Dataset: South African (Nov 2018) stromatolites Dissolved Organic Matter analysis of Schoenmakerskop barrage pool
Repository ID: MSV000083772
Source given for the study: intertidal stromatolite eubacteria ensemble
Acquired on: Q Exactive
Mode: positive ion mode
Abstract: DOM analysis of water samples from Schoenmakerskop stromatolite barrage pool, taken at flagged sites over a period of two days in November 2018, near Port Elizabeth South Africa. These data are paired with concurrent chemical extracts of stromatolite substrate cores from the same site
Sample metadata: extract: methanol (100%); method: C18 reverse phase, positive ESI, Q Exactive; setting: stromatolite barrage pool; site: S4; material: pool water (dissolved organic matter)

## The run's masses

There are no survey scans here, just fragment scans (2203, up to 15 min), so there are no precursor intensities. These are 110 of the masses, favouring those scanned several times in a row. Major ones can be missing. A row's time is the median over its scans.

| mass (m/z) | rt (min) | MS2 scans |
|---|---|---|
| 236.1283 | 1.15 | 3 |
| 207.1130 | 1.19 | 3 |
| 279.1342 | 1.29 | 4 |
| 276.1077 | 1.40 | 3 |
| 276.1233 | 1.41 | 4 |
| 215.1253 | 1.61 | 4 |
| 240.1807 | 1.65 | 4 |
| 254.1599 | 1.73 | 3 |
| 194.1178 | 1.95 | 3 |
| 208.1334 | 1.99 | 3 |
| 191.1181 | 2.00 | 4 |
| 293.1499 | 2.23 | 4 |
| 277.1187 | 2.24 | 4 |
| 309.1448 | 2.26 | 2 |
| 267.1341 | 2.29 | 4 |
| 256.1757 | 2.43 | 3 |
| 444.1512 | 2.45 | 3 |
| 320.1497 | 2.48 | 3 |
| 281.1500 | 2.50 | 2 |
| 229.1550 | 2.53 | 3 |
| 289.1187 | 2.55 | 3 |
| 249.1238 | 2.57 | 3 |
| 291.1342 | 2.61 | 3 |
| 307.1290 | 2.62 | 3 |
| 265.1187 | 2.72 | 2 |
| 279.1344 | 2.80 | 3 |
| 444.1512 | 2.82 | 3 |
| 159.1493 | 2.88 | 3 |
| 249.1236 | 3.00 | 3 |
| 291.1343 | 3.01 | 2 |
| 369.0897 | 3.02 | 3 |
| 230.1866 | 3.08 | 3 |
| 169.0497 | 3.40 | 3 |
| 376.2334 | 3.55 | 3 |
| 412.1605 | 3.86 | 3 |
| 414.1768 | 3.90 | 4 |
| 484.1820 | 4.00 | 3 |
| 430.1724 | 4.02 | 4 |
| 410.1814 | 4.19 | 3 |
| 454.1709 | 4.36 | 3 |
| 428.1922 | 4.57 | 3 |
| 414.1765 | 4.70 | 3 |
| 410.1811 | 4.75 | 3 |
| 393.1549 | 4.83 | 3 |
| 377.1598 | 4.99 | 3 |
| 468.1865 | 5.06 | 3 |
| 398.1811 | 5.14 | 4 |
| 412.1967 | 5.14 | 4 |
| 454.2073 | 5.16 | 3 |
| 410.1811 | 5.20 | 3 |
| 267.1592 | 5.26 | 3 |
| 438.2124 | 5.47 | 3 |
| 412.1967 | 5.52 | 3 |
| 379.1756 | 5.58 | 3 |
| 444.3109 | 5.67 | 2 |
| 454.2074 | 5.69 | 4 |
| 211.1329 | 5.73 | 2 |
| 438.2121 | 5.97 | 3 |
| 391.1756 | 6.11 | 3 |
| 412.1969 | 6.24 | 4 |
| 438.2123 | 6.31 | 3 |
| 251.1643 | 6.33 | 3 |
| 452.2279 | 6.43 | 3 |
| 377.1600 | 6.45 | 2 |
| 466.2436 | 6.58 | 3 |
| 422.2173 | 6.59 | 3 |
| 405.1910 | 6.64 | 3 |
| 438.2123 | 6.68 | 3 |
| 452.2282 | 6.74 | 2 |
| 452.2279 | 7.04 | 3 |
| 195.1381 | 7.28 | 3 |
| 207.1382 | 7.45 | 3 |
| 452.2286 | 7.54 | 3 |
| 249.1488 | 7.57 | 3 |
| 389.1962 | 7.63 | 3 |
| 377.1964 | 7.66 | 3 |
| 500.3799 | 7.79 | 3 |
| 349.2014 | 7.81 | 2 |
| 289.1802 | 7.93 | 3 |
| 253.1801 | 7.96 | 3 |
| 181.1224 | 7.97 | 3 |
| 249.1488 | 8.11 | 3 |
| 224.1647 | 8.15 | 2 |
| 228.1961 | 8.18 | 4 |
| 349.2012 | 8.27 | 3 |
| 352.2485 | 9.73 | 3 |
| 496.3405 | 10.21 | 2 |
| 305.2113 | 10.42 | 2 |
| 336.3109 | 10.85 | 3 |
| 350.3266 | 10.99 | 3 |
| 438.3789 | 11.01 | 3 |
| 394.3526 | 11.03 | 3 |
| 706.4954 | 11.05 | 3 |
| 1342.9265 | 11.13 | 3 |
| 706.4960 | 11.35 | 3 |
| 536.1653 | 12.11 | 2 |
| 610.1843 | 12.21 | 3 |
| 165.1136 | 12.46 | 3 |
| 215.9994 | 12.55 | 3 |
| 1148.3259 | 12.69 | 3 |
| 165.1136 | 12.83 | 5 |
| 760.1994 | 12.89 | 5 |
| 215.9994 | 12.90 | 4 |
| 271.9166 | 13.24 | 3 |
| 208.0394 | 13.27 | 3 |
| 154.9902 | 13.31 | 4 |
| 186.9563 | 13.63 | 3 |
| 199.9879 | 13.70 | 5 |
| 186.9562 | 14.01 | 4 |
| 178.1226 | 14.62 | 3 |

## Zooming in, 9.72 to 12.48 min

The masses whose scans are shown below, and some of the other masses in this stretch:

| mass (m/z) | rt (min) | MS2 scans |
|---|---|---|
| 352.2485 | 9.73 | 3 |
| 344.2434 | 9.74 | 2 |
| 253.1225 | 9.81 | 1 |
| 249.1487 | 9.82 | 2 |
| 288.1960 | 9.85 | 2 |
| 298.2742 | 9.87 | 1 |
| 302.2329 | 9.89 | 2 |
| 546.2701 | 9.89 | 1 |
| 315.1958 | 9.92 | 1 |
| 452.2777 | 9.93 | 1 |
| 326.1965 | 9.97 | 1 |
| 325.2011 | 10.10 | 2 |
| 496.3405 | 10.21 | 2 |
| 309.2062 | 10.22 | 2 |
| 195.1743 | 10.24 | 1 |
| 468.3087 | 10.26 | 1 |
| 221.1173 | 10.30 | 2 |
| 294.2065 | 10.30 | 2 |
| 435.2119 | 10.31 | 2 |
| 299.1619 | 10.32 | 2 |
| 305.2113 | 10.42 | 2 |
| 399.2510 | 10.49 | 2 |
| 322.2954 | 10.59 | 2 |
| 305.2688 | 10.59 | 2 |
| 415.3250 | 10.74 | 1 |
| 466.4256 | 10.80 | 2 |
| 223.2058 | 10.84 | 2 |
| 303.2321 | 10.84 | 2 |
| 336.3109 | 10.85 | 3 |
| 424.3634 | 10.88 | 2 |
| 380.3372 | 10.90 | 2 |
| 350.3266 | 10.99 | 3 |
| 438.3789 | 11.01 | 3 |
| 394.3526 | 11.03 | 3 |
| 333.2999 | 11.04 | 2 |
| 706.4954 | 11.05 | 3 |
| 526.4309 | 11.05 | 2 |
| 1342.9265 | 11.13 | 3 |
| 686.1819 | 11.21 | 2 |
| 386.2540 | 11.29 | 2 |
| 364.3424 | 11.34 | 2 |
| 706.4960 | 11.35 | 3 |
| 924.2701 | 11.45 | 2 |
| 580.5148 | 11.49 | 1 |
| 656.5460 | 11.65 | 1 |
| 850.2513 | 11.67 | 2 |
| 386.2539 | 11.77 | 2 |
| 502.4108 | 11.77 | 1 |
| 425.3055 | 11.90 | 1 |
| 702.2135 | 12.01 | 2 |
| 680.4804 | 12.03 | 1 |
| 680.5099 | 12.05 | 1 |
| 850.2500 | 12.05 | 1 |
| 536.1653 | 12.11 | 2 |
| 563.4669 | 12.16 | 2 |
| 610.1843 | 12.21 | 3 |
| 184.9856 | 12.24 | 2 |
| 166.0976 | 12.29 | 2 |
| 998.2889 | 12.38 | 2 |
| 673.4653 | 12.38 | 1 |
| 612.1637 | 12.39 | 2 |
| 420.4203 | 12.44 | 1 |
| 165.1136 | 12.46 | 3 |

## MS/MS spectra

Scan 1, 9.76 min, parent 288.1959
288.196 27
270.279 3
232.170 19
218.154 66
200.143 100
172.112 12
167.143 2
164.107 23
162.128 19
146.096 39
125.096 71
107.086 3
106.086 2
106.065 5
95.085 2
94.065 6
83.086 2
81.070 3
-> The ion is C18H26NO2+. (p = 0.99).
Peak assignments:
94.065 C6H8N+
106.065 C7H8N+
125.096 C8H13O+
146.096 C10H12N+
162.128 C11H16N+
164.107 C10H14NO+
172.112 C12H14N+
200.143 C14H18N+ (loss of C4H8O2)
218.154 C14H20NO+ (loss of C4H6O)
232.170 C15H22NO+ (loss of C3H4O)
288.196 precursor

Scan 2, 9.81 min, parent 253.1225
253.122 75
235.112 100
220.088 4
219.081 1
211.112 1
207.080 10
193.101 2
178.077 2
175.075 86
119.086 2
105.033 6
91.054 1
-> C17H17O2+; most likely C17H16O2 as [M+H]+. No structure assigned. (p = 0.99).
Peak assignments:
105.033 C7H5O+
175.075 C11H11O2+ (loss of C6H6)
207.080 C15H11O+ (loss of C2H6O)
235.112 C17H15O+ (loss of H2O)
253.122 precursor

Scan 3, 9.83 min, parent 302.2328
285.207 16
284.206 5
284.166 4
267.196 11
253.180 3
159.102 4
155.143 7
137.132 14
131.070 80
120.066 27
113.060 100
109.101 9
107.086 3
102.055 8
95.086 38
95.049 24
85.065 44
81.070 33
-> The ion is C16H32NO4+. (p = 1.00).
Peak assignments:
81.070 C6H9+
85.065 C5H9O+
95.049 C6H7O+
95.086 C7H11+
109.101 C8H13+
113.060 C6H9O2+
131.070 C6H11O3+
137.132 C10H17+
155.143 C10H19O+
159.102 C8H15O3+
267.196 C16H27O3+ (loss of H2O + NH3)

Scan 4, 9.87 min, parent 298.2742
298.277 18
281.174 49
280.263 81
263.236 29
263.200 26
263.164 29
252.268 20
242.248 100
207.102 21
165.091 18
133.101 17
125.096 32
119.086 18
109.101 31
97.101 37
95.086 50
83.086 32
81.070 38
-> The ion is C18H36NO2+. (p = 1.00).
Peak assignments:
81.070 C6H9+
83.086 C6H11+
95.086 C7H11+
97.101 C7H13+
109.101 C8H13+
119.086 C9H11+
125.096 C8H13O+
133.101 C10H13+
242.248 C15H32NO+ (loss of C3H4O)
252.268 C17H34N+ (loss of CH2O2)
263.236 C18H31O+ (loss of H2O + NH3)
280.263 C18H34NO+ (loss of H2O)
298.277 precursor

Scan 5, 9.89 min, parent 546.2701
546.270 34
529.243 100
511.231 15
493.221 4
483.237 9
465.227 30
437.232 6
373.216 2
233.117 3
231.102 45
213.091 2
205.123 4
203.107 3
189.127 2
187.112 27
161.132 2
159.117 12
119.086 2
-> C29H40NO9+; most likely C29H36O9 as [M+NH4]+. No structure assigned. (p = 0.82).
Peak assignments:
159.117 C12H15+
187.112 C13H15O+
231.102 C14H15O3+
437.232 C27H33O5+
465.227 C28H33O6+
483.237 C28H35O7+ (loss of CH5NO2)
529.243 C29H37O9+ (loss of NH3)
546.270 precursor

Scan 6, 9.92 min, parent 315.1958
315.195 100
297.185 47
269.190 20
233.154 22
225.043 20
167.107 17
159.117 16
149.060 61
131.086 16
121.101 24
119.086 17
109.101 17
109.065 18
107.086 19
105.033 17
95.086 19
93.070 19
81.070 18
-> The ion is C20H27O3+. (p = 1.00).
Peak assignments:
81.070 C6H9+
93.070 C7H9+
95.086 C7H11+
105.033 C7H5O+
107.086 C8H11+
109.065 C7H9O+
109.101 C8H13+
119.086 C9H11+
131.086 C10H11+
149.060 C9H9O2+
159.117 C12H15+
167.107 C10H15O2+
233.154 C15H21O2+ (loss of C5H6O)
269.190 C19H25O+ (loss of CH2O2)
297.185 C20H25O2+ (loss of H2O)
315.195 precursor

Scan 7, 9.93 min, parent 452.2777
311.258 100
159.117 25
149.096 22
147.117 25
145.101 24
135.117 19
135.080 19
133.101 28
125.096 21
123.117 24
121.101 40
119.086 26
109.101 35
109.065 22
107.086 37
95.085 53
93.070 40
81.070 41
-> Lipid: LPE 16:1 (C21H42NO7P, [M+H]+). The chain is known only by its carbons and double bonds.
Peak assignments:
81.070 C6H9+
93.070 C7H9+
95.085 C7H11+
107.086 C8H11+
109.065 C7H9O+
109.101 C8H13+
119.086 C9H11+
123.117 C9H15+
125.096 C8H13O+
133.101 C10H13+
135.080 C9H11O+
135.117 C10H15+
145.101 C11H13+
147.117 C11H15+
149.096 C10H13O+
159.117 C12H15+
311.258 C19H35O3+

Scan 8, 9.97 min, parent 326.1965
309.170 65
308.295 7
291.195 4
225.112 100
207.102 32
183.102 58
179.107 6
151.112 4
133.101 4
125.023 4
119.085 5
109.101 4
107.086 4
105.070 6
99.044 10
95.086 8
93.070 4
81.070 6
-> C17H28NO5+; most likely C17H24O5 as [M+NH4]+. No structure assigned. (p = 0.88).
Peak assignments:
81.070 C6H9+
93.070 C7H9+
95.086 C7H11+
99.044 C5H7O2+
105.070 C8H9+
107.086 C8H11+
109.101 C8H13+
119.085 C9H11+
133.101 C10H13+
179.107 C11H15O2+
183.102 C10H15O3+
207.102 C12H15O3+
225.112 C12H17O4+
309.170 C17H25O5+ (loss of NH3)

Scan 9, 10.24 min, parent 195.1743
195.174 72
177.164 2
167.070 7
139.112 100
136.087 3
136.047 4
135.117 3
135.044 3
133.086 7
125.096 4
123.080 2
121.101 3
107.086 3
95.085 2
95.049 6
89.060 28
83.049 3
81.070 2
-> C13H23O+; most likely C13H22O as [M+H]+. No structure assigned. (p = 0.85).
Peak assignments:
95.049 C6H7O+
139.112 C9H15O+ (loss of C4H8)
195.174 precursor

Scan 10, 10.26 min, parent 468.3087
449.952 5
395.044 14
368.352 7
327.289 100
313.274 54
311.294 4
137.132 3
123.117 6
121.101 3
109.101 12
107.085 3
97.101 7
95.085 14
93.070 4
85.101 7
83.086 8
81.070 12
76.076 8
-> [M+H]+ of LPE 17:0, C22H46NO7P (rule-based lipid annotation).
Peak assignments:
76.076 C3H10NO+
81.070 C6H9+
83.086 C6H11+
85.101 C6H13+
95.085 C7H11+
97.101 C7H13+
109.101 C8H13+
123.117 C9H15+
311.294 C20H39O2+
313.274 C19H37O3+
327.289 C20H39O3+

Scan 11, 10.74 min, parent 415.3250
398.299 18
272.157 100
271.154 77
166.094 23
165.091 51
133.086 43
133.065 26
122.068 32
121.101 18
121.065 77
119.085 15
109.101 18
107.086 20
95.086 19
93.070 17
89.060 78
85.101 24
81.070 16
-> Losses from the precursor: NH3 to 398.299. Fragments with one fitting formula: 133.086 C6H13O3+, 121.065 C8H9O+, 119.085 C9H11+, 109.101 C8H13+, 107.086 C8H11+, 95.086 C7H11+, 93.070 C7H9+, 89.060 C4H9O2+, 85.101 C6H13+, 81.070 C6H9+. Possible markers: 133.086 (polyethylene glycol unit), 89.060 (polyethylene glycol unit).

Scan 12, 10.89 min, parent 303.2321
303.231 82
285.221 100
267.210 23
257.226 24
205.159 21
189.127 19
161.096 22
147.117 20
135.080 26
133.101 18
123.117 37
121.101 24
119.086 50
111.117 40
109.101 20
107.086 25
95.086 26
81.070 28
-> The ion is C20H31O2+. (p = 1.00).
Peak assignments:
81.070 C6H9+
95.086 C7H11+
107.086 C8H11+
109.101 C8H13+
111.117 C8H15+
119.086 C9H11+
123.117 C9H15+
133.101 C10H13+
135.080 C9H11O+
147.117 C11H15+
161.096 C11H13O+
189.127 C13H17O+
205.159 C14H21O+ (loss of C6H10O)
257.226 C19H29+ (loss of CH2O2)
267.210 C20H27+ (loss of 2 H2O)
285.221 C20H29O+ (loss of H2O)
303.231 precursor

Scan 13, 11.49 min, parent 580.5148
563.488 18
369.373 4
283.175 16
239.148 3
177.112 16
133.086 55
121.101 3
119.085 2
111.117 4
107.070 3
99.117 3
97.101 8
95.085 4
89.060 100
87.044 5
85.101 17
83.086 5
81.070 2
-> C32H70NO7+; most likely C32H66O7 as [M+NH4]+. No structure assigned. (p = 0.97).
Peak assignments:
83.086 C6H11+
85.101 C6H13+
87.044 C4H7O2+
97.101 C7H13+
283.175 C12H27O7+
563.488 C32H67O7+ (loss of NH3)
Structure candidates for C32H66O7 [M+NH4]+, most likely first:
CCCCCCCCCCCCCCCCCCCCOCCOCCOCCOCCOCCOCCO (in silico), p=0.10
something else, p=0.90

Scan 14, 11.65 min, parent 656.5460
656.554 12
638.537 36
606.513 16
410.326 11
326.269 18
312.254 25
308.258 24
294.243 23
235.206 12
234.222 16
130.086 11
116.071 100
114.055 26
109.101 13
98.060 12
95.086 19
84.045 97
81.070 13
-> C38H74NO7+; most likely C38H73NO7 as [M+H]+. No structure assigned. (p = 0.81).
Peak assignments:
81.070 C6H9+
84.045 C4H6NO+
95.086 C7H11+
98.060 C5H8NO+
109.101 C8H13+
114.055 C5H8NO2+
116.071 C5H10NO2+
130.086 C6H12NO2+
234.222 C16H28N+
235.206 C16H27O+
294.243 C18H32NO2+
308.258 C19H34NO2+
312.254 C18H34NO3+
326.269 C19H36NO3+
410.326 C24H44NO4+
638.537 C38H72NO6+ (loss of H2O)

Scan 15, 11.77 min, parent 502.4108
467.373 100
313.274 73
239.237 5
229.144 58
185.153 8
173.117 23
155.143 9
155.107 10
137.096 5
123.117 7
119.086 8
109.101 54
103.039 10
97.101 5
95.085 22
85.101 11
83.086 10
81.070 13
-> The ion is C28H56NO6+. (p = 1.00). Class: Glycerolipids.
Peak assignments:
81.070 C6H9+
83.086 C6H11+
85.101 C6H13+
95.085 C7H11+
97.101 C7H13+
103.039 C4H7O3+
109.101 C8H13+
119.086 C9H11+
123.117 C9H15+
137.096 C9H13O+
155.107 C9H15O2+
155.143 C10H19O+
173.117 C9H17O3+
185.153 C11H21O2+
229.144 C12H21O4+
239.237 C16H31O+
313.274 C19H37O3+
467.373 C28H51O5+ (loss of H2O + NH3)

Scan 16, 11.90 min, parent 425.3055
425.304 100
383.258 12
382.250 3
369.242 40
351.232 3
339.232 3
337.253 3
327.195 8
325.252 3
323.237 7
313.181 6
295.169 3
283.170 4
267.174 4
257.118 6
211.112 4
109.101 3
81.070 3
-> The ion is C28H41O3+. (p = 0.98).
Peak assignments:
81.070 C6H9+
109.101 C8H13+
211.112 C15H15O+
257.118 C16H17O3+
267.174 C19H23O+
283.170 C19H23O2+
295.169 C20H23O2+
323.237 C23H31O+
325.252 C23H33O+
327.195 C21H27O3+ (loss of C7H14)
337.253 C24H33O+ (loss of C4H8O2)
339.232 C23H31O2+ (loss of C5H10O)
351.232 C24H31O2+ (loss of C4H10O)
369.242 C24H33O3+ (loss of C4H8)
383.258 C25H35O3+ (loss of C3H6)
425.304 precursor

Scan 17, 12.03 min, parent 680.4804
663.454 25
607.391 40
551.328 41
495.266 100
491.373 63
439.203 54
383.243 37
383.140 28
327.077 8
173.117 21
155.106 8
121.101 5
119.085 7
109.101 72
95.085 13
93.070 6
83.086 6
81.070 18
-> Likely Tris(2,4-di-tert-butylphenyl)phosphate, CC(C)(C)c1ccc(OP(=O)(Oc2ccc(C(C)(C)C)cc2C(C)(C)C)Oc2ccc(C(C)(C)C)cc2C(C)(C)C)c(C(C)(C)C)c1 or a close isomer (C42H63O4P, [M+NH4]+). (p = 0.76).
Peak assignments:
81.070 C6H9+
83.086 C6H11+
93.070 C7H9+
95.085 C7H11+
109.101 C8H13+
119.085 C9H11+
327.077 C18H16O4P+
383.140 C22H24O4P+
439.203 C26H32O4P+
495.266 C30H40O4P+
551.328 C34H48O4P+
607.391 C38H56O4P+ (loss of C4H11N)
663.454 C42H64O4P+ (loss of NH3)
Structure candidates for C42H63O4P [M+NH4]+, most likely first:
Tris(2,4-di-tert-butylphenyl)phosphate, CC(C)(C)c1ccc(OP(=O)(Oc2ccc(C(C)(C)C)cc2C(C)(C)C)Oc2ccc(C(C)(C)C)cc2C(C)(C)C)c(C(C)(C)C)c1, p=0.19
tris(3,5-ditert-butylphenyl) phosphate, CC(C)(C)c1cc(OP(=O)(Oc2cc(C(C)(C)C)cc(C(C)(C)C)c2)Oc2cc(C(C)(C)C)cc(C(C)(C)C)c2)cc(C(C)(C)C)c1, p=0.05
something else, p=0.76

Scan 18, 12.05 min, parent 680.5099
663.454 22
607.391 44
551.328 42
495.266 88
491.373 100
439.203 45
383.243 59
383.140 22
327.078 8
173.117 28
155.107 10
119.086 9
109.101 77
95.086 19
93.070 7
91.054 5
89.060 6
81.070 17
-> Tentative composition C39H70NO8+.
Peak assignments:
81.070 C6H9+
91.054 C7H7+
93.070 C7H9+
95.086 C7H11+
109.101 C8H13+
119.086 C9H11+
155.107 C9H15O2+
173.117 C9H17O3+
383.243 C21H35O6+
491.373 C30H51O5+

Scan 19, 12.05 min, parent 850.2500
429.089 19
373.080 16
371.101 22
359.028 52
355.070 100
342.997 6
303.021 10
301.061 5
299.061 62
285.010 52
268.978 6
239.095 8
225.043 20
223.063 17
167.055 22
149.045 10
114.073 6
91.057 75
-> Likely siloxane background ion. (p = 0.95)

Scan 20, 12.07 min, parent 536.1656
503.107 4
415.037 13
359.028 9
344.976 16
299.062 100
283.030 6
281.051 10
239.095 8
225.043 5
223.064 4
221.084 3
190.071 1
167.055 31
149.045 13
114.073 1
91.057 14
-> Likely siloxane background ion. (p = 0.95)

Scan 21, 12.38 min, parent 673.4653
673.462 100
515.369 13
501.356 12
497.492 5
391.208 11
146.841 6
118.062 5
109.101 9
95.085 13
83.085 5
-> Tentative composition C38H66NaO8+.
Peak assignments:
83.085 C6H11+
95.085 C7H11+
109.101 C8H13+
391.208 C20H32NaO6+
515.369 C30H52NaO5+
673.462 precursor

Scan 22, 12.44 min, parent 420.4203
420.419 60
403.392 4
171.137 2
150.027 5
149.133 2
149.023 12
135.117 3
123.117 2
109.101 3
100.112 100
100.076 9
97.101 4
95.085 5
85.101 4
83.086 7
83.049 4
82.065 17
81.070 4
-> C28H54NO+ fits the precursor's mass; [M+H]+ of C28H53NO. Structure not assigned.
Peak assignments:
82.065 C5H8N+
83.049 C5H7O+
83.086 C6H11+
95.085 C7H11+
100.076 C5H10NO+
100.112 C6H14N+
420.419 precursor

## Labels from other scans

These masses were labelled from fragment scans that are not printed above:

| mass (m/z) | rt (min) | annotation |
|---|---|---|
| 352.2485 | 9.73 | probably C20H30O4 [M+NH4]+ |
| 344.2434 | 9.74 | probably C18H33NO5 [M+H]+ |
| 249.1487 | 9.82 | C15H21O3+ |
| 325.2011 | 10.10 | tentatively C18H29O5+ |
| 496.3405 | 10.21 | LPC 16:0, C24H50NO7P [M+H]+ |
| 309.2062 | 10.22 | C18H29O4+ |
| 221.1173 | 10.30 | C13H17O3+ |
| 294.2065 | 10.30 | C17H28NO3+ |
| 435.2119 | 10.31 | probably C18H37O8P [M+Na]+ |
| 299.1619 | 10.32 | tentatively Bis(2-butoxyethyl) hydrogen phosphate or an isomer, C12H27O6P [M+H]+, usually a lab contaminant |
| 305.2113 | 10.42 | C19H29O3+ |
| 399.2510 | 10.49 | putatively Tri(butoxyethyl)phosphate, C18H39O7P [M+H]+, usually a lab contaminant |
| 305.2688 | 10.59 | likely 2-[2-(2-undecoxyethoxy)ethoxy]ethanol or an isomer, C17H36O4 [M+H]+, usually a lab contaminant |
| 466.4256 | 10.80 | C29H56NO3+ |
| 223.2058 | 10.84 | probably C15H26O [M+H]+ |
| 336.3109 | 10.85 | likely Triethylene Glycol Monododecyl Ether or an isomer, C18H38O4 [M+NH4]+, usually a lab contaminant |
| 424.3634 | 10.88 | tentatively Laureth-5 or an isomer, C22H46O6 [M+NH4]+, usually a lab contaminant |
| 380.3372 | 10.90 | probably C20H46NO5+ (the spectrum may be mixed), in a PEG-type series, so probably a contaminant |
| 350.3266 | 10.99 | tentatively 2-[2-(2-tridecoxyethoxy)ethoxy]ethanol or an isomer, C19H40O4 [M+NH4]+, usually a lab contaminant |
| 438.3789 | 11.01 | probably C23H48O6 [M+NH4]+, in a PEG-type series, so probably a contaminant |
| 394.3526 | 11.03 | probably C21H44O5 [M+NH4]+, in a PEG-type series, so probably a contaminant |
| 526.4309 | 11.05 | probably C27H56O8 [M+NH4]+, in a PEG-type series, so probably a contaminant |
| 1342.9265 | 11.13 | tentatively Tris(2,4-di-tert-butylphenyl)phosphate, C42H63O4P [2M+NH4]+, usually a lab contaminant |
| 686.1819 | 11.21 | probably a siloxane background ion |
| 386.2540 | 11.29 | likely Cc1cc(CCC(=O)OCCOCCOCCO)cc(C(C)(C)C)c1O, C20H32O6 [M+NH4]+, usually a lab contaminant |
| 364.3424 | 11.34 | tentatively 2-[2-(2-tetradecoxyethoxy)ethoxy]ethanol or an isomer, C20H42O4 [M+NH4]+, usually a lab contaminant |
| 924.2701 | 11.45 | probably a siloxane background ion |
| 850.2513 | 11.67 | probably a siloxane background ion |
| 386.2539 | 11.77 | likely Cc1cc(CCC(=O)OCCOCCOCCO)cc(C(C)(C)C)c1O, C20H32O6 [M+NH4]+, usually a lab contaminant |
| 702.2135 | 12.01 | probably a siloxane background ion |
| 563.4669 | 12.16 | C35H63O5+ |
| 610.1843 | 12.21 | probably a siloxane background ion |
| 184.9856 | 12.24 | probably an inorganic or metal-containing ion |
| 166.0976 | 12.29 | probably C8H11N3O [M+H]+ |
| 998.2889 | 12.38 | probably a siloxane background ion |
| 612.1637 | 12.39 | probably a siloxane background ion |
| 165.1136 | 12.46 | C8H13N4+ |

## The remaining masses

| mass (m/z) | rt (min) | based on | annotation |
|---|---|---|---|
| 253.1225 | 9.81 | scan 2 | probably C17H16O2 [M+H]+ |
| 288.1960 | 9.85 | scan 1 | C18H26NO2+ |
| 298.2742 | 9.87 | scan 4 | C18H36NO2+ |
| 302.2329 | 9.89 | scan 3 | C16H32NO4+ |
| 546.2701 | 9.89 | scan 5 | probably C29H36O9 [M+NH4]+ |
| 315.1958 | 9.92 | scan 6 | C20H27O3+ |
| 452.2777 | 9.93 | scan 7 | LPE 16:1, C21H42NO7P [M+H]+ |
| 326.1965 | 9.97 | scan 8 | probably C17H24O5 [M+NH4]+ |
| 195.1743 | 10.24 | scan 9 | probably C13H22O [M+H]+ |
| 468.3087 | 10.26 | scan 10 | LPE 17:0, C22H46NO7P [M+H]+ |
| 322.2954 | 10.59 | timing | probably [M+NH4]+ of the molecule that gives 305.2688 (likely 2-[2-(2-undecoxyethoxy)ethoxy]ethanol or an isomer), usually a lab contaminant |
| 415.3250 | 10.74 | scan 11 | unassigned |
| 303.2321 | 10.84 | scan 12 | C20H31O2+ |
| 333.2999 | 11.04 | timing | probably [M+H]+ of the molecule that gives 350.3266 (tentatively 2-[2-(2-tridecoxyethoxy)ethoxy]ethanol or an isomer), usually a lab contaminant |
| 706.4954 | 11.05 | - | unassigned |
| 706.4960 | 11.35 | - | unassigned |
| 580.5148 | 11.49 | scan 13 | probably C32H66O7 [M+NH4]+ |
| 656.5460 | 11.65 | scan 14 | probably C38H73NO7 [M+H]+ |
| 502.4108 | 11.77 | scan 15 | C28H56NO6+ |
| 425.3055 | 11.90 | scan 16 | C28H41O3+ |
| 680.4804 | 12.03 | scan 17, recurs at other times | likely Tris(2,4-di-tert-butylphenyl)phosphate or an isomer, C42H63O4P [M+NH4]+, usually a lab contaminant (perhaps background, or a peak's tail) |
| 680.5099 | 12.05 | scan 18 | tentatively C39H70NO8+ |
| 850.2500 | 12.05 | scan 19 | probably a siloxane background ion |
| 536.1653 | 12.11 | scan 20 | probably a siloxane background ion |
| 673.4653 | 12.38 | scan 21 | tentatively C38H66NaO8+ |
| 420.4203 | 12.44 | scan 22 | probably C28H53NO [M+H]+ |

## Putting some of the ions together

- At 10.59 min, 2 masses probably come from one molecule, likely 2-[2-(2-undecoxyethoxy)ethoxy]ethanol or an isomer (C17H36O4), usually a lab contaminant: 305.2688 [M+H]+ and 322.2954 [M+NH4]+.
- At 10.99 min, 2 masses probably come from one molecule, tentatively 2-[2-(2-tridecoxyethoxy)ethoxy]ethanol or an isomer (C19H40O4), usually a lab contaminant: 350.3266 [M+NH4]+ and 333.2999 [M+H]+.